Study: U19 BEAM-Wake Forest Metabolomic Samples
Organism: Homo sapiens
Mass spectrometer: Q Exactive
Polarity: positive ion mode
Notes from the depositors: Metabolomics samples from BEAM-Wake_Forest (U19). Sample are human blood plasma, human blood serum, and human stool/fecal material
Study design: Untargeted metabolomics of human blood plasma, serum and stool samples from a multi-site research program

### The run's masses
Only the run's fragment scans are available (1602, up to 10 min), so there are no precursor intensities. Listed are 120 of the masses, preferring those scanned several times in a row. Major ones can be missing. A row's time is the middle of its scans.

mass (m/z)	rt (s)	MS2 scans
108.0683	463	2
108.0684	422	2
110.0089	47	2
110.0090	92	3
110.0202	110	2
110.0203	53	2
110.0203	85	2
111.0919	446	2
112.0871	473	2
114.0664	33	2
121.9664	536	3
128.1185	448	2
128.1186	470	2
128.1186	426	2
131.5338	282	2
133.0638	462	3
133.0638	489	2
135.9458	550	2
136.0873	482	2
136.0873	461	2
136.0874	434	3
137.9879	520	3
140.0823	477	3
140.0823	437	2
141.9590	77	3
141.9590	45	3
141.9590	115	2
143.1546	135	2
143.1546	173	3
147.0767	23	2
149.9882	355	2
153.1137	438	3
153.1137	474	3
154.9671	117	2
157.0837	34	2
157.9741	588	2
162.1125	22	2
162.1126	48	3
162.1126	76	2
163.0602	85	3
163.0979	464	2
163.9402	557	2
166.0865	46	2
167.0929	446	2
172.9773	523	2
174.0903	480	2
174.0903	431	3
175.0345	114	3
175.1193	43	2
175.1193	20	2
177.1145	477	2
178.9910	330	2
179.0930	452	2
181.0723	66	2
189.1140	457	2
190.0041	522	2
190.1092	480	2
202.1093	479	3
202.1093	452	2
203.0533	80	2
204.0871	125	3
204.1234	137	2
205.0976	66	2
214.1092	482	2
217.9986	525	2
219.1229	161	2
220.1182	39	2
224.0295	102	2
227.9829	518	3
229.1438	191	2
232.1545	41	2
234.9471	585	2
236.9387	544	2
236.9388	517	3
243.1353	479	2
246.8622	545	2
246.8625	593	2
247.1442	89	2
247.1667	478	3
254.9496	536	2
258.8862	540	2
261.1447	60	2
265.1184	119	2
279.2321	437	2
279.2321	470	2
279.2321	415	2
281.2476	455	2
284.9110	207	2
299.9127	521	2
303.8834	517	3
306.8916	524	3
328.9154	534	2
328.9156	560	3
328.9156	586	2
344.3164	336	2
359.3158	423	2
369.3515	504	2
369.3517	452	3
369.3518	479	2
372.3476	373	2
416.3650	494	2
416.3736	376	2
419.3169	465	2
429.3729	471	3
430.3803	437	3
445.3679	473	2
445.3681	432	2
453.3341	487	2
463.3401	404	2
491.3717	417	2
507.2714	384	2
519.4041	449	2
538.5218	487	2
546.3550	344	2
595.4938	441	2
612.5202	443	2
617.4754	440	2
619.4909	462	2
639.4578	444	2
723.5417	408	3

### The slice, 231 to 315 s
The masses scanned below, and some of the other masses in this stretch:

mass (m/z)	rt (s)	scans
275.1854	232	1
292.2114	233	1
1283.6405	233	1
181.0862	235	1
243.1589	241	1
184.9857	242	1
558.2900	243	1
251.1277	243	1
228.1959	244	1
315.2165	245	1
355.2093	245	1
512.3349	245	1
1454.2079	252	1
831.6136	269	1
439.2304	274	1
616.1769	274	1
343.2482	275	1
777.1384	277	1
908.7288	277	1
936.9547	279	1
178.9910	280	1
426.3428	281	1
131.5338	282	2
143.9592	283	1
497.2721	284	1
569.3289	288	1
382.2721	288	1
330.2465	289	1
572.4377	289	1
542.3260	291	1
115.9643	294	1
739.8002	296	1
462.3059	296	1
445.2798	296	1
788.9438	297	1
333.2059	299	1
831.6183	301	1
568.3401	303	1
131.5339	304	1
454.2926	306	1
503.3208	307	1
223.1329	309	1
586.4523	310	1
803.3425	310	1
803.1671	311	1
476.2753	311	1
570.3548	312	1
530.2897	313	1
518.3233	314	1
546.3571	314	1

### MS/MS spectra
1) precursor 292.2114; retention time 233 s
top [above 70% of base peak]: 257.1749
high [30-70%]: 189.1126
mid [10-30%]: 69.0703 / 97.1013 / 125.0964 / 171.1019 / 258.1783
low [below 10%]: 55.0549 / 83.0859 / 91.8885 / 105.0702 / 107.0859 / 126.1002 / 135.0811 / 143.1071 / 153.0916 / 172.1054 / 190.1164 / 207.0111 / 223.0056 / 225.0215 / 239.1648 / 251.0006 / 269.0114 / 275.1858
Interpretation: Tentatively neopentyl glycol azelate, CC(C)(CO)COC(=O)CCCCCCCC(=O)O (C14H26O5, [M+NH4]+). (p = 0.54). Class: Hydroxy acids and derivatives.
Peaks:
  257.1749 = C14H25O4+ loss of H2O + NH3
  189.1126 = C9H17O4+
  125.0964 = C8H13O+
  107.0859 = C8H11+
  97.1013 = C7H13+
  83.0859 = C6H11+
  69.0703 = C5H9+
Possible structures for C14H26O5 [M+NH4]+ (probability):
  neopentyl glycol azelate, CC(C)(CO)COC(=O)CCCCCCCC(=O)O, p=0.54
  9-(5-hydroxypentoxy)-9-oxononanoic acid, O=C(O)CCCCCCCC(=O)OCCCCCO, p=0.04
  other, p=0.42

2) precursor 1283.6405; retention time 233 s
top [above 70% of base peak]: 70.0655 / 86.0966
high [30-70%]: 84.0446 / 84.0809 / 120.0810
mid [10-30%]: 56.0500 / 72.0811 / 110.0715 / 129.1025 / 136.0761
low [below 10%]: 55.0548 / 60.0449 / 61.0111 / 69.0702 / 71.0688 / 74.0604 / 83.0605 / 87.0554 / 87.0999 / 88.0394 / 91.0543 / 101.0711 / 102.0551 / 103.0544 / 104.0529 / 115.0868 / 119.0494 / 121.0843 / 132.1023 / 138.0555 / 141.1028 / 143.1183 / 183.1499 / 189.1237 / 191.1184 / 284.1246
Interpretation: Small ions: 143.1183 C7H15N2O+, 136.0761 C8H10NO+, 132.1023 C6H14NO2+, 129.1025 C6H13N2O+, 120.0810 C8H10N+, 110.0715 C5H8N3+, 102.0551 C4H8NO2+, 101.0711 C4H9N2O+, 86.0966 C5H12N+, 84.0809 C5H10N+, 84.0446 C4H6NO+, 72.0811 C4H10N+, 70.0655 C4H8N+, 56.0500 C3H6N+, 55.0548 C4H7+. Formula: undetermined. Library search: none.

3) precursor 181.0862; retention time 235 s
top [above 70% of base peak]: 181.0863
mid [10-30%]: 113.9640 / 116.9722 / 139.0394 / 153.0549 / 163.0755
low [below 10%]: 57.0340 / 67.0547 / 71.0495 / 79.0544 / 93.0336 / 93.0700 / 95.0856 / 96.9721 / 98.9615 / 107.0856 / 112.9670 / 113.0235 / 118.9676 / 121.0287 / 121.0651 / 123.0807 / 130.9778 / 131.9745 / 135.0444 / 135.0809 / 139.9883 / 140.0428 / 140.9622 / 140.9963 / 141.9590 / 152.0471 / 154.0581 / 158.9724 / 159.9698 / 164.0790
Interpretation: Likely formula C10H12O3 ([M+H]+, ion C10H13O3+). (p = 0.74).
Peaks:
  181.0863 = C10H13O3+ (precursor)
  163.0755 = C10H11O2+ loss of H2O
  153.0549 = C8H9O3+ loss of C2H4
  139.0394 = C7H7O3+ loss of C3H6
  135.0809 = C9H11O+ loss of CH2O2
  135.0444 = C8H7O2+ loss of C2H6O
  123.0807 = C8H11O+ loss of C2H2O2
  121.0651 = C8H9O+ loss of C2H4O2
  121.0287 = C7H5O2+ loss of C3H8O
  113.0235 = C5H5O3+ loss of C5H8
  107.0856 = C8H11+ loss of C2H2O3
  95.0856 = C7H11+ loss of C3H2O3
  93.0700 = C7H9+ loss of C3H4O3
  93.0336 = C6H5O+ loss of C4H8O2
  79.0544 = C6H7+
  71.0495 = C4H7O+
  67.0547 = C5H7+
  57.0340 = C3H5O+
Possible structures for C10H12O3 [M+H]+ (probability):
  1-(2,4-Dihydroxyphenyl)-1-butanone, CCCC(=O)c1ccc(O)cc1O, p=0.35
  1-(3,4-dihydroxyphenyl)butan-1-one, CCCC(=O)c1ccc(O)c(O)c1, p=0.03
  other, p=0.62

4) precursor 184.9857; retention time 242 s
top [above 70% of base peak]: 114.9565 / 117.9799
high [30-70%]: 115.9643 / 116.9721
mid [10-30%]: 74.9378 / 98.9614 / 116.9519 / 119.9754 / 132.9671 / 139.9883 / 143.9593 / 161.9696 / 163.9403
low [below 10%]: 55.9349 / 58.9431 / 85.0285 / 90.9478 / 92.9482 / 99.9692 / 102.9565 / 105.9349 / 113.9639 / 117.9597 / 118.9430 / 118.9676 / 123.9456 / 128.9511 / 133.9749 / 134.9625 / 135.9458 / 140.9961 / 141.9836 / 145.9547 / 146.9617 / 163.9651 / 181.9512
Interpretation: Likely inorganic or metal-containing ion. (p = 0.80)

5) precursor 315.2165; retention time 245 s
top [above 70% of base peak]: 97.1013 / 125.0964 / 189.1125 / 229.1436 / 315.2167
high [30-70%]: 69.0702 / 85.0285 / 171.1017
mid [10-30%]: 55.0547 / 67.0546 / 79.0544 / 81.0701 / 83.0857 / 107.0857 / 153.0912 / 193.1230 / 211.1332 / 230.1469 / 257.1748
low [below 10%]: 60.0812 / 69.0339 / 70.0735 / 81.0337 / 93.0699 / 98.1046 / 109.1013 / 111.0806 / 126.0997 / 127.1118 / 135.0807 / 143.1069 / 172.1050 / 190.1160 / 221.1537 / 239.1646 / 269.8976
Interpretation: Tentative composition C17H31O5+. (p = 0.59).
Peaks:
  315.2167 = C17H31O5+ (precursor)
  257.1748 = C14H25O4+ loss of C3H6O
  239.1646 = C14H23O3+ loss of C3H8O2
  229.1436 = C12H21O4+ loss of C5H10O
  221.1537 = C14H21O2+
  211.1332 = C12H19O3+
  189.1125 = C9H17O4+
  171.1017 = C9H15O3+
  153.0912 = C9H13O2+
  143.1069 = C8H15O2+
  135.0807 = C9H11O+
  127.1118 = C8H15O+
  125.0964 = C8H13O+
  111.0806 = C7H11O+
  109.1013 = C8H13+
  107.0857 = C8H11+
  97.1013 = C7H13+
  93.0699 = C7H9+
  85.0285 = C4H5O2+
  83.0857 = C6H11+
  81.0701 = C6H9+
  79.0544 = C6H7+
  69.0702 = C5H9+
  69.0339 = C4H5O+
  67.0546 = C5H7+
  55.0547 = C4H7+

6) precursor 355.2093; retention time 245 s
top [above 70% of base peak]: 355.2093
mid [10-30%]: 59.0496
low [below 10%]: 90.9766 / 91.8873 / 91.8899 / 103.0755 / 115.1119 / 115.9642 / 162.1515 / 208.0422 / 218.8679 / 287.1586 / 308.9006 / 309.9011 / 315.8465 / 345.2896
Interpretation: The ion is C17H32NaO6+. Another ion of the same compound would help confirm this.

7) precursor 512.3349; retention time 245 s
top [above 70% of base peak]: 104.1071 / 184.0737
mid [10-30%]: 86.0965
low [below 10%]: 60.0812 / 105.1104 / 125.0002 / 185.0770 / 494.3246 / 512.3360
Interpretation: Tentatively the lipid LPC 16:0;O (C24H50NO8P, [M+H]+). (p = 0.99).
Peaks:
  512.3360 = C24H51NO8P+ (precursor)
  184.0737 = C5H15NO4P+
  125.0002 = C2H6O4P+
  104.1071 = C5H14NO+
  86.0965 = C5H12N+
  60.0812 = C3H10N+

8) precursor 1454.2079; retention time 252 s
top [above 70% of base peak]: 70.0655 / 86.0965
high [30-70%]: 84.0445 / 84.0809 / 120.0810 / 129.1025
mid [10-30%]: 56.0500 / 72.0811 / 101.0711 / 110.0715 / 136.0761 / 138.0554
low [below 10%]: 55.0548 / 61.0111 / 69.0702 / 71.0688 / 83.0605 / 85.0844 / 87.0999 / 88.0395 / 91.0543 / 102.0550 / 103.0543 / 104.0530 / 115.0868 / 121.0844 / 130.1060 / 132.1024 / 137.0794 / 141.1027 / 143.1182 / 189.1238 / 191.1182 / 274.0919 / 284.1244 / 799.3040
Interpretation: Small ions: 143.1182 C7H15N2O+, 141.1027 C7H13N2O+, 138.0554 C7H8NO2+, 136.0761 C8H10NO+, 132.1024 C6H14NO2+, 129.1025 C6H13N2O+, 120.0810 C8H10N+, 110.0715 C5H8N3+, 101.0711 C4H9N2O+, 91.0543 C7H7+, 86.0965 C5H12N+, 84.0809 C5H10N+, 84.0445 C4H6NO+, 72.0811 C4H10N+, 70.0655 C4H8N+, 56.0500 C3H6N+, 55.0548 C4H7+. Formula: undetermined. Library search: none.

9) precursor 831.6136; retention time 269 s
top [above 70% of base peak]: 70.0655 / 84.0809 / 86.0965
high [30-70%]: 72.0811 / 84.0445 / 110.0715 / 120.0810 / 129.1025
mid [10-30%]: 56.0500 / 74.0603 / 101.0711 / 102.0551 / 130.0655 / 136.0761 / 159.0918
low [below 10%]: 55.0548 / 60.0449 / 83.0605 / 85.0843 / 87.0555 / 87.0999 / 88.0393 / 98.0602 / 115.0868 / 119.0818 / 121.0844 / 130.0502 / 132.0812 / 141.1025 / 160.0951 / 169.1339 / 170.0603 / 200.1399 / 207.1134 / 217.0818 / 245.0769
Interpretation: Small ions: 159.0918 C10H11N2+, 136.0761 C8H10NO+, 132.0812 C9H10N+, 130.0655 C9H8N+, 129.1025 C6H13N2O+, 120.0810 C8H10N+, 110.0715 C5H8N3+, 102.0551 C4H8NO2+, 101.0711 C4H9N2O+, 86.0965 C5H12N+, 84.0809 C5H10N+, 84.0445 C4H6NO+, 74.0603 C3H8NO+, 72.0811 C4H10N+, 70.0655 C4H8N+, 60.0449 C2H6NO+, 56.0500 C3H6N+, 55.0548 C4H7+. Formula: undetermined. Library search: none.

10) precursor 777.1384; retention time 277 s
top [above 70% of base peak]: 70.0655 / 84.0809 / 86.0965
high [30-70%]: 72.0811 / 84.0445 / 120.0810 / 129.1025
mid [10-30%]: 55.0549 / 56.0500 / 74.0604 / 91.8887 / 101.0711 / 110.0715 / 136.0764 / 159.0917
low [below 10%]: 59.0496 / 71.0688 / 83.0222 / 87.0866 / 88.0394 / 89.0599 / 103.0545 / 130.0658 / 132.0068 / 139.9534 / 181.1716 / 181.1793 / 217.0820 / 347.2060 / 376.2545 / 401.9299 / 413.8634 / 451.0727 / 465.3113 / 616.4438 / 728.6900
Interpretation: Small ions: 159.0917 C10H11N2+, 136.0764 C8H10NO+, 130.0658 C9H8N+, 129.1025 C6H13N2O+, 120.0810 C8H10N+, 110.0715 C5H8N3+, 103.0545 C8H7+, 101.0711 C4H9N2O+, 89.0599 C4H9O2+, 88.0394 C3H6NO2+, 86.0965 C5H12N+, 84.0809 C5H10N+, 84.0445 C4H6NO+, 74.0604 C3H8NO+, 72.0811 C4H10N+, 70.0655 C4H8N+, 59.0496 C3H7O+, 56.0500 C3H6N+, 55.0549 C4H7+. Formula: undetermined. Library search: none.

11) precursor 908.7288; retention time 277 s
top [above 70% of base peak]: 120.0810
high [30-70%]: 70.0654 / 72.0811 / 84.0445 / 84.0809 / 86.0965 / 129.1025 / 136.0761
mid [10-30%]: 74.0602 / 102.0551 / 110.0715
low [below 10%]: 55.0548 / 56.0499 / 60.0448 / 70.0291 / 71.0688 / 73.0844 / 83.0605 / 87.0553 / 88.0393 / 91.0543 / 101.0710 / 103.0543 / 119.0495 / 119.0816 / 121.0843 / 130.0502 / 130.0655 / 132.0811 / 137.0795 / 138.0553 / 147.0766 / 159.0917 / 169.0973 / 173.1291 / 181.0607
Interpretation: Small ions: 159.0917 C10H11N2+, 147.0766 C5H11N2O3+, 138.0553 C7H8NO2+, 136.0761 C8H10NO+, 130.0655 C9H8N+, 130.0502 C5H8NO3+, 129.1025 C6H13N2O+, 120.0810 C8H10N+, 110.0715 C5H8N3+, 103.0543 C8H7+, 102.0551 C4H8NO2+, 101.0710 C4H9N2O+, 91.0543 C7H7+, 86.0965 C5H12N+, 84.0809 C5H10N+, 84.0445 C4H6NO+, 74.0602 C3H8NO+, 72.0811 C4H10N+, 70.0654 C4H8N+, 60.0448 C2H6NO+, 56.0499 C3H6N+, 55.0548 C4H7+. Formula: undetermined. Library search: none.

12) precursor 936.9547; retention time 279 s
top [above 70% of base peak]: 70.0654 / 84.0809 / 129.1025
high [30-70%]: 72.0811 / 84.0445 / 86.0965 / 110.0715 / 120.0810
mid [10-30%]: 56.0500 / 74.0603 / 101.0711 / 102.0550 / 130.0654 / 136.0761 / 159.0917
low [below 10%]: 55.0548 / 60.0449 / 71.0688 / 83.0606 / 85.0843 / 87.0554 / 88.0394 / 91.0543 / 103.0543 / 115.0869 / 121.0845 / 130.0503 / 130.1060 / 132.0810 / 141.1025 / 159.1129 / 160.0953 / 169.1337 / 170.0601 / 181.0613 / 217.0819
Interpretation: Small ions: 159.0917 C10H11N2+, 136.0761 C8H10NO+, 132.0810 C9H10N+, 130.0654 C9H8N+, 130.0503 C5H8NO3+, 129.1025 C6H13N2O+, 120.0810 C8H10N+, 110.0715 C5H8N3+, 102.0550 C4H8NO2+, 101.0711 C4H9N2O+, 88.0394 C3H6NO2+, 86.0965 C5H12N+, 84.0809 C5H10N+, 84.0445 C4H6NO+, 74.0603 C3H8NO+, 72.0811 C4H10N+, 70.0654 C4H8N+, 60.0449 C2H6NO+, 56.0500 C3H6N+, 55.0548 C4H7+. Formula: undetermined. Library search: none.

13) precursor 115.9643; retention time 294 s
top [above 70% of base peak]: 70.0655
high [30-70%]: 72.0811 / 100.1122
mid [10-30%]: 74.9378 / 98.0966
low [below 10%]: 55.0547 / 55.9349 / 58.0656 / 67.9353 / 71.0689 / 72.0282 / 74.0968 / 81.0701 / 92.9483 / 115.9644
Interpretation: Formula: undetermined. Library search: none.

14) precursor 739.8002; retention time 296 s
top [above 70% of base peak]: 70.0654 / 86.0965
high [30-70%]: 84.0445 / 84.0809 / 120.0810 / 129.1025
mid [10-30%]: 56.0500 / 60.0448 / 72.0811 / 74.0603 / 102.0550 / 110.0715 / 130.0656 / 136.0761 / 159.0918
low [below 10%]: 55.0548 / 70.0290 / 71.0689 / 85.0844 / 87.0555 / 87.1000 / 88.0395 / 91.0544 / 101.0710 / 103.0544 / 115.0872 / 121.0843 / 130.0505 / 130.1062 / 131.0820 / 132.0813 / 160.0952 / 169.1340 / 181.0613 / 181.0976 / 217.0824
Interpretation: Small ions: 159.0918 C10H11N2+, 136.0761 C8H10NO+, 132.0813 C9H10N+, 130.0656 C9H8N+, 129.1025 C6H13N2O+, 120.0810 C8H10N+, 110.0715 C5H8N3+, 102.0550 C4H8NO2+, 101.0710 C4H9N2O+, 86.0965 C5H12N+, 84.0809 C5H10N+, 84.0445 C4H6NO+, 74.0603 C3H8NO+, 72.0811 C4H10N+, 70.0654 C4H8N+, 60.0448 C2H6NO+, 56.0500 C3H6N+, 55.0548 C4H7+. Formula: undetermined. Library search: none.

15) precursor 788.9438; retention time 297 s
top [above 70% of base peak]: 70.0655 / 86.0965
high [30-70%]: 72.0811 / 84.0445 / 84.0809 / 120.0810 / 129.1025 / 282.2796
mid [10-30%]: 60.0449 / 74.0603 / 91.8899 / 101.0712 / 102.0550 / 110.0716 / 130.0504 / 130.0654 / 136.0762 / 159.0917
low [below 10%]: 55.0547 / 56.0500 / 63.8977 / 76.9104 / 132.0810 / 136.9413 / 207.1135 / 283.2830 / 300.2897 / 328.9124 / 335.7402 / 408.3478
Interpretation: Small ions: 159.0917 C10H11N2+, 136.0762 C8H10NO+, 132.0810 C9H10N+, 130.0654 C9H8N+, 130.0504 C5H8NO3+, 129.1025 C6H13N2O+, 120.0810 C8H10N+, 110.0716 C5H8N3+, 102.0550 C4H8NO2+, 101.0712 C4H9N2O+, 86.0965 C5H12N+, 84.0809 C5H10N+, 84.0445 C4H6NO+, 74.0603 C3H8NO+, 72.0811 C4H10N+, 70.0655 C4H8N+, 60.0449 C2H6NO+, 56.0500 C3H6N+. Formula: undetermined. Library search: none.

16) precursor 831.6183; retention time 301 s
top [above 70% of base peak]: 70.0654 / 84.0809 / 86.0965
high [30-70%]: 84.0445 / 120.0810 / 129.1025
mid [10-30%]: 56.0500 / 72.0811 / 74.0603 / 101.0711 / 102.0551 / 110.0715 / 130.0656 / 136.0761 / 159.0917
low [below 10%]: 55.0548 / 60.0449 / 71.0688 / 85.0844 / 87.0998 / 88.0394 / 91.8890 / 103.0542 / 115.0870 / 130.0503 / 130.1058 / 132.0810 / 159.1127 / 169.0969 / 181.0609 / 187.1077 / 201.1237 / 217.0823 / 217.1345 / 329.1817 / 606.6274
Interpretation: Small ions: 159.0917 C10H11N2+, 136.0761 C8H10NO+, 132.0810 C9H10N+, 130.0656 C9H8N+, 129.1025 C6H13N2O+, 120.0810 C8H10N+, 110.0715 C5H8N3+, 102.0551 C4H8NO2+, 101.0711 C4H9N2O+, 86.0965 C5H12N+, 84.0809 C5H10N+, 84.0445 C4H6NO+, 74.0603 C3H8NO+, 72.0811 C4H10N+, 70.0654 C4H8N+, 60.0449 C2H6NO+, 56.0500 C3H6N+. Formula: undetermined. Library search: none.

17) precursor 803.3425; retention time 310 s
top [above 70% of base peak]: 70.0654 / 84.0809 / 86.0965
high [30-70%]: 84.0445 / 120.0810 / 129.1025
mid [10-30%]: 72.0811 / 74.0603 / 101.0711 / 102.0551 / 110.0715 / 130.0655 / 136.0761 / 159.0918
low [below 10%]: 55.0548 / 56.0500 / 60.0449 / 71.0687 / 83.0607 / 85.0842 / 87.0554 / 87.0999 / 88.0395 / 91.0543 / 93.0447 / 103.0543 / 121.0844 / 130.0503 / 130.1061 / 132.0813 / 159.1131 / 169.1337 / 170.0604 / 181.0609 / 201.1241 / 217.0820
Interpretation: Small ions: 159.0918 C10H11N2+, 136.0761 C8H10NO+, 132.0813 C9H10N+, 130.0655 C9H8N+, 129.1025 C6H13N2O+, 120.0810 C8H10N+, 110.0715 C5H8N3+, 102.0551 C4H8NO2+, 101.0711 C4H9N2O+, 86.0965 C5H12N+, 84.0809 C5H10N+, 84.0445 C4H6NO+, 74.0603 C3H8NO+, 72.0811 C4H10N+, 70.0654 C4H8N+, 60.0449 C2H6NO+, 56.0500 C3H6N+, 55.0548 C4H7+. Formula: undetermined. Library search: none.

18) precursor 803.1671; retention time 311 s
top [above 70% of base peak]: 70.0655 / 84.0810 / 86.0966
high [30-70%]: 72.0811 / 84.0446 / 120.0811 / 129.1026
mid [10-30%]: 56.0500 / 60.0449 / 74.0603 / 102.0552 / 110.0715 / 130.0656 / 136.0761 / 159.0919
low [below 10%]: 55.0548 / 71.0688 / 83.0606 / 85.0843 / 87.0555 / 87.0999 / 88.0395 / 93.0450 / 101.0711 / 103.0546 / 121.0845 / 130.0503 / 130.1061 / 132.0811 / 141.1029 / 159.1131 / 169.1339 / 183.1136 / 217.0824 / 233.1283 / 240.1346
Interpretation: Small ions: 159.0919 C10H11N2+, 136.0761 C8H10NO+, 132.0811 C9H10N+, 130.0656 C9H8N+, 129.1026 C6H13N2O+, 120.0811 C8H10N+, 110.0715 C5H8N3+, 102.0552 C4H8NO2+, 101.0711 C4H9N2O+, 86.0966 C5H12N+, 84.0810 C5H10N+, 84.0446 C4H6NO+, 74.0603 C3H8NO+, 72.0811 C4H10N+, 70.0655 C4H8N+, 60.0449 C2H6NO+, 56.0500 C3H6N+, 55.0548 C4H7+. Formula: undetermined. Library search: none.

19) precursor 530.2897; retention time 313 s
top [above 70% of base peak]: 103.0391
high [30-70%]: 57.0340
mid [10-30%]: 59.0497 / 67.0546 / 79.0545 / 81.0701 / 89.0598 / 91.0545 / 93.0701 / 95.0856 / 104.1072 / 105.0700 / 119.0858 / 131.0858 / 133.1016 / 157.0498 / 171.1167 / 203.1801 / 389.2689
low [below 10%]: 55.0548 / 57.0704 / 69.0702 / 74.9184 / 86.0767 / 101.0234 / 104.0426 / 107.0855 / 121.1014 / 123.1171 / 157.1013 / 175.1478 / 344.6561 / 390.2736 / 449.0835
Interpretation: Tentative composition C26H45NO8P+.
Peaks:
  389.2689 = C24H37O4+
  203.1801 = C15H23+
  175.1478 = C13H19+
  171.1167 = C13H15+
  157.1013 = C12H13+
  157.0498 = C7H9O4+
  133.1016 = C10H13+
  131.0858 = C10H11+
  123.1171 = C9H15+
  121.1014 = C9H13+
  119.0858 = C9H11+
  107.0855 = C8H11+
  105.0700 = C8H9+
  104.1072 = C5H14NO+
  103.0391 = C4H7O3+
  101.0234 = C4H5O3+
  95.0856 = C7H11+
  93.0701 = C7H9+
  91.0545 = C7H7+
  89.0598 = C4H9O2+
  81.0701 = C6H9+
  79.0545 = C6H7+
  69.0702 = C5H9+
  67.0546 = C5H7+
  59.0497 = C3H7O+
  57.0704 = C4H9+
  57.0340 = C3H5O+
  55.0548 = C4H7+

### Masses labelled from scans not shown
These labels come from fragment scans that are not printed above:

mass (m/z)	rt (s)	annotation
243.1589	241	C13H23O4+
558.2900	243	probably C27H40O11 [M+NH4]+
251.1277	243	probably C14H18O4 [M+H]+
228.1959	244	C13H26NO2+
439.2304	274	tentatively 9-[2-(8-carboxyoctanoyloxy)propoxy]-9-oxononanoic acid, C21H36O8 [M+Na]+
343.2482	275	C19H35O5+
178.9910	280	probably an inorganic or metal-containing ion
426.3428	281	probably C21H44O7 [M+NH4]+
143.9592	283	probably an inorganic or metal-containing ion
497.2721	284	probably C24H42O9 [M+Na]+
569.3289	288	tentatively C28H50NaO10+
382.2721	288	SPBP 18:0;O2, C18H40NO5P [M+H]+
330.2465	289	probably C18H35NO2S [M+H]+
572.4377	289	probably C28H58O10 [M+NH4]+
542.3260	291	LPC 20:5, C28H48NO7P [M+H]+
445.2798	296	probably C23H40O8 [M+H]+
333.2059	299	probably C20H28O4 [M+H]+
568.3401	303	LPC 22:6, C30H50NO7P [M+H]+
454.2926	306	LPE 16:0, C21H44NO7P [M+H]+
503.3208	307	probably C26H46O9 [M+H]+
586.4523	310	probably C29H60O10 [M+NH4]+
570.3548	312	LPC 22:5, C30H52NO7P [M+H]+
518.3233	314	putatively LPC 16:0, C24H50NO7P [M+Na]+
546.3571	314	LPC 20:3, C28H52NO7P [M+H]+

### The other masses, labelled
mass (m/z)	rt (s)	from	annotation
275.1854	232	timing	probably [M+H]+ of the molecule that gives 292.2114 (tentatively neopentyl glycol azelate), usually a lab contaminant
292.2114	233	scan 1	tentatively neopentyl glycol azelate, C14H26O5 [M+NH4]+, usually a lab contaminant
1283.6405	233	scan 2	unassigned
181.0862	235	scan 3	probably C10H12O3 [M+H]+
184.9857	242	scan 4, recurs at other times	probably an inorganic or metal-containing ion (perhaps background, or a peak's tail)
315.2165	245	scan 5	tentatively C17H31O5+
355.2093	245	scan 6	probably C17H32NaO6+
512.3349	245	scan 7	tentatively LPC 16:0;O, C24H50NO8P [M+H]+
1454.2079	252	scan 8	unassigned
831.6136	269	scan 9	unassigned
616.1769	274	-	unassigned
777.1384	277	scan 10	unassigned
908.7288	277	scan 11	unassigned
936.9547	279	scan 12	unassigned
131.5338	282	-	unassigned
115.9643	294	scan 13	unassigned
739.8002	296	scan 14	unassigned
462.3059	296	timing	probably [M+NH4]+ of the molecule that gives 445.2798 (C23H40O8)
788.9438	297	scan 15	unassigned
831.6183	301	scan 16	unassigned
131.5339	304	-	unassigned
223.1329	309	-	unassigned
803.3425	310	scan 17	unassigned
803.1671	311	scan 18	unassigned
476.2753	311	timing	probably [M+Na]+ of the molecule that gives 454.2926 (LPE 16:0)
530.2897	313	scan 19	tentatively C26H45NO8P+

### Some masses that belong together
- At 233 s, 2 masses probably come from one molecule, tentatively neopentyl glycol azelate (C14H26O5), usually a lab contaminant: 292.2114 [M+NH4]+ and 275.1854 [M+H]+.
- At 296 s, 2 masses probably come from one molecule, C23H40O8: 445.2798 [M+H]+ and 462.3059 [M+NH4]+.
- At 306 s, 2 masses probably come from one molecule, LPE 16:0 (C21H44NO7P): 454.2926 [M+H]+ and 476.2753 [M+Na]+.